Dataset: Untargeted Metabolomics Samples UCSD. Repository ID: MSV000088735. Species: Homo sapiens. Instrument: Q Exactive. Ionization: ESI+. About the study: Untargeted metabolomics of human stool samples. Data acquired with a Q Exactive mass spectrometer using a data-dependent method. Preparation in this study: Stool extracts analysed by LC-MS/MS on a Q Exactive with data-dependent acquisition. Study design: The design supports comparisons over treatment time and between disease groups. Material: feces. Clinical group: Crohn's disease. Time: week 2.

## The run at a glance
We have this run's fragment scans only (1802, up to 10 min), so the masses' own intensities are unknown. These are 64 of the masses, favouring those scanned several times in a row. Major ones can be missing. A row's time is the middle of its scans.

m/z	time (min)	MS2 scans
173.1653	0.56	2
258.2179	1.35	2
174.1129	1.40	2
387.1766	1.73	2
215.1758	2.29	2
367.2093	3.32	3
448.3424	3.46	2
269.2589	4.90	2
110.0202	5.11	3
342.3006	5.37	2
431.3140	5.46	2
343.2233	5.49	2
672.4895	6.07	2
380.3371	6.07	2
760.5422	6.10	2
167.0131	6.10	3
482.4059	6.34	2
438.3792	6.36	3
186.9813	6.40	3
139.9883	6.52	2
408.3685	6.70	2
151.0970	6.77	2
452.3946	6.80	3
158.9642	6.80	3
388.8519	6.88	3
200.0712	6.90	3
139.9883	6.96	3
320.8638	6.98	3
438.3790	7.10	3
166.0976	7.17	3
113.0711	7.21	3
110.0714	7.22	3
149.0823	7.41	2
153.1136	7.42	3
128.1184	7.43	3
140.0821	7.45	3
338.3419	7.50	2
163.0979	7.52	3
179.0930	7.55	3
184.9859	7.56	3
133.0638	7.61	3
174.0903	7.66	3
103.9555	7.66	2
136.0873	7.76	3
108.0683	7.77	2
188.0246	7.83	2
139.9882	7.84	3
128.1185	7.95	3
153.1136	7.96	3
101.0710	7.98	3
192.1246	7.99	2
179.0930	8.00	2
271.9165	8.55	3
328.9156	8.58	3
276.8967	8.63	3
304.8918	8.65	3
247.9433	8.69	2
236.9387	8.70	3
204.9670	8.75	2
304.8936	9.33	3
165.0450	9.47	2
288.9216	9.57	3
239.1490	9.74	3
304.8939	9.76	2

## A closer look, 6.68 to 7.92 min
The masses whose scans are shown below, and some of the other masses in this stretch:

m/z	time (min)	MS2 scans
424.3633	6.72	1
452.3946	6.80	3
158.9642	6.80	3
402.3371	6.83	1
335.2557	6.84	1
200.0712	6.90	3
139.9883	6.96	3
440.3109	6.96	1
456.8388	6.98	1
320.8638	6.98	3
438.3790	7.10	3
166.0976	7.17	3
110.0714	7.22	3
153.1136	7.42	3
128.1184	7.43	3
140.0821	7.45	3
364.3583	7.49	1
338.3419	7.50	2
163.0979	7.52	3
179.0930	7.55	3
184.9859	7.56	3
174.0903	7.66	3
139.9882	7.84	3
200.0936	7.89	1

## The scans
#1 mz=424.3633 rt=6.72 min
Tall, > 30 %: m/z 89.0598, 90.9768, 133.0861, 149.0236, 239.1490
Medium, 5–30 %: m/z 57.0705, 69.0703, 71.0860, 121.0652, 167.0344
Likely Laureth-5, CCCCCCCCCCCCOCCOCCOCCOCCOCCO or a close isomer (C22H46O6, [M+NH4]+). Estimated probability 0.77.
Possible structures for C22H46O6 [M+NH4]+ (probability):
0.23 Laureth-5, CCCCCCCCCCCCOCCOCCOCCOCCOCCO
0.16 CCCCCCCCCCC(C)OCCOCCOCCOCCOCCO
0.05 CCCCCCCCCC(CC)OCCOCCOCCOCCOCCO
0.04 CCCCCCCC(CCCC)OCCOCCOCCOCCOCCO
0.52 something else
Peaks:
239.1490: C10H23O6+
121.0652: C8H9O+
71.0860: C5H11+
69.0703: C5H9+
57.0705: C4H9+

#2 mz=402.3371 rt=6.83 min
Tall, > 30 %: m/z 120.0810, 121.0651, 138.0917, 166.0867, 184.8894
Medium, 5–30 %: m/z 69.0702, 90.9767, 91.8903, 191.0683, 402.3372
C26H44NO2+; most likely C26H43NO2 as [M+H]+. No structure assigned. A better scan would help confirm this. Estimated probability 0.87.
Peaks:
402.3372: C26H44NO2+ precursor
166.0867: C9H12NO2+
138.0917: C8H12NO+
121.0651: C8H9O+
120.0810: C8H10N+
69.0702: C5H9+

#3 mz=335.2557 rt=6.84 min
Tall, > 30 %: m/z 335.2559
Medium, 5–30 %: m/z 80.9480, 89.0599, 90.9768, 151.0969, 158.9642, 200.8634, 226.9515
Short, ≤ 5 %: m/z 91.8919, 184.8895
Composition C19H36NaO3+; not identified further. Another ion of the same compound would help confirm this.

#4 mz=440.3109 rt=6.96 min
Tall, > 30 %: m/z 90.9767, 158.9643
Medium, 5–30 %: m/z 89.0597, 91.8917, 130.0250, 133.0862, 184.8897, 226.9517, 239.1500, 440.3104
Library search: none. No confident formula. By mass alone: 133.0862 C6H13O3+, 89.0597 C4H9O2+. Commonly read as 89.0597 (polyethylene glycol unit), though other structures fit.

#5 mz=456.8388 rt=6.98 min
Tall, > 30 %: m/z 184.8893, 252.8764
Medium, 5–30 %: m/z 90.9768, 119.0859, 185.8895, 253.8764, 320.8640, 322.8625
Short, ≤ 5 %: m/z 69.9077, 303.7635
Likely inorganic or metal-containing ion. Estimated probability 0.80.

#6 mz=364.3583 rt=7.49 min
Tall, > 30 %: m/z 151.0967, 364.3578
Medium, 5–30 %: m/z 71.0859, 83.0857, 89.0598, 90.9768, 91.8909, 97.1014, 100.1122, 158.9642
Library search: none. No confident formula. By mass alone: 100.1122 C6H14N+, 97.1014 C7H13+, 89.0598 C4H9O2+, 83.0857 C6H11+, 71.0859 C5H11+. Commonly read as 89.0598 (polyethylene glycol unit), though other structures fit.

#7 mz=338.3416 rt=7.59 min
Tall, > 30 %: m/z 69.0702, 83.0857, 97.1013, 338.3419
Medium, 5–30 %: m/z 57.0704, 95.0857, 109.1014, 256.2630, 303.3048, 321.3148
C22H44NO+; most likely C22H43NO as [M+H]+. No structure assigned. Estimated probability 0.75.
Peaks:
338.3419: C22H44NO+ precursor
321.3148: C22H41O+
303.3048: C22H39+
256.2630: C16H34NO+
109.1014: C8H13+
97.1013: C7H13+
95.0857: C7H11+
83.0857: C6H11+
69.0702: C5H9+
57.0704: C4H9+

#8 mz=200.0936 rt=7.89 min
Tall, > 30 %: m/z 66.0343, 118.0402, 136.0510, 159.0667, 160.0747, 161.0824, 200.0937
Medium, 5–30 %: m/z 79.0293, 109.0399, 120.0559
Best ion formula, uncertain: C10H10N5+. This spectrum alone may not be enough to confirm it. Estimated probability 0.84.
Peaks:
200.0937: C10H10N5+ precursor
161.0824: C8H9N4+
160.0747: C8H8N4+•
159.0667: C8H7N4+
120.0559: C6H6N3+
118.0402: C6H4N3+
79.0293: C4H3N2+
66.0343: C4H4N+

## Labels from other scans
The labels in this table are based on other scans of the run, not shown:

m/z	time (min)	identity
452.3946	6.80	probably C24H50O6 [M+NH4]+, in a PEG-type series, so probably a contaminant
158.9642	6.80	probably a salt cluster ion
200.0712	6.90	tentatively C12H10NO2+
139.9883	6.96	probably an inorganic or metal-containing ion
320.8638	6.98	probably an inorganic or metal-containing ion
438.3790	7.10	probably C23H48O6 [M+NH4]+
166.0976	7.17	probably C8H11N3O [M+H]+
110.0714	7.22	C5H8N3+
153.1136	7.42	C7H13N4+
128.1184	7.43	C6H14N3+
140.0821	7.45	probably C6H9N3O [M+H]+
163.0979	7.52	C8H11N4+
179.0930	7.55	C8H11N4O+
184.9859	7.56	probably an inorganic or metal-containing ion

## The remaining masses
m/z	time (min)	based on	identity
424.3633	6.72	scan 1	likely Laureth-5 or an isomer, C22H46O6 [M+NH4]+, usually a lab contaminant
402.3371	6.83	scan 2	probably C26H43NO2 [M+H]+
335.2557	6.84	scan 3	probably C19H36NaO3+
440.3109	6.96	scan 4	not assigned
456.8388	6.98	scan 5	probably an inorganic or metal-containing ion
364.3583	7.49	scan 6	not assigned
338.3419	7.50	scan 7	probably C22H43NO [M+H]+
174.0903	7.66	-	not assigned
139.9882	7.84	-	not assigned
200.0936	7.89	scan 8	tentatively C10H10N5+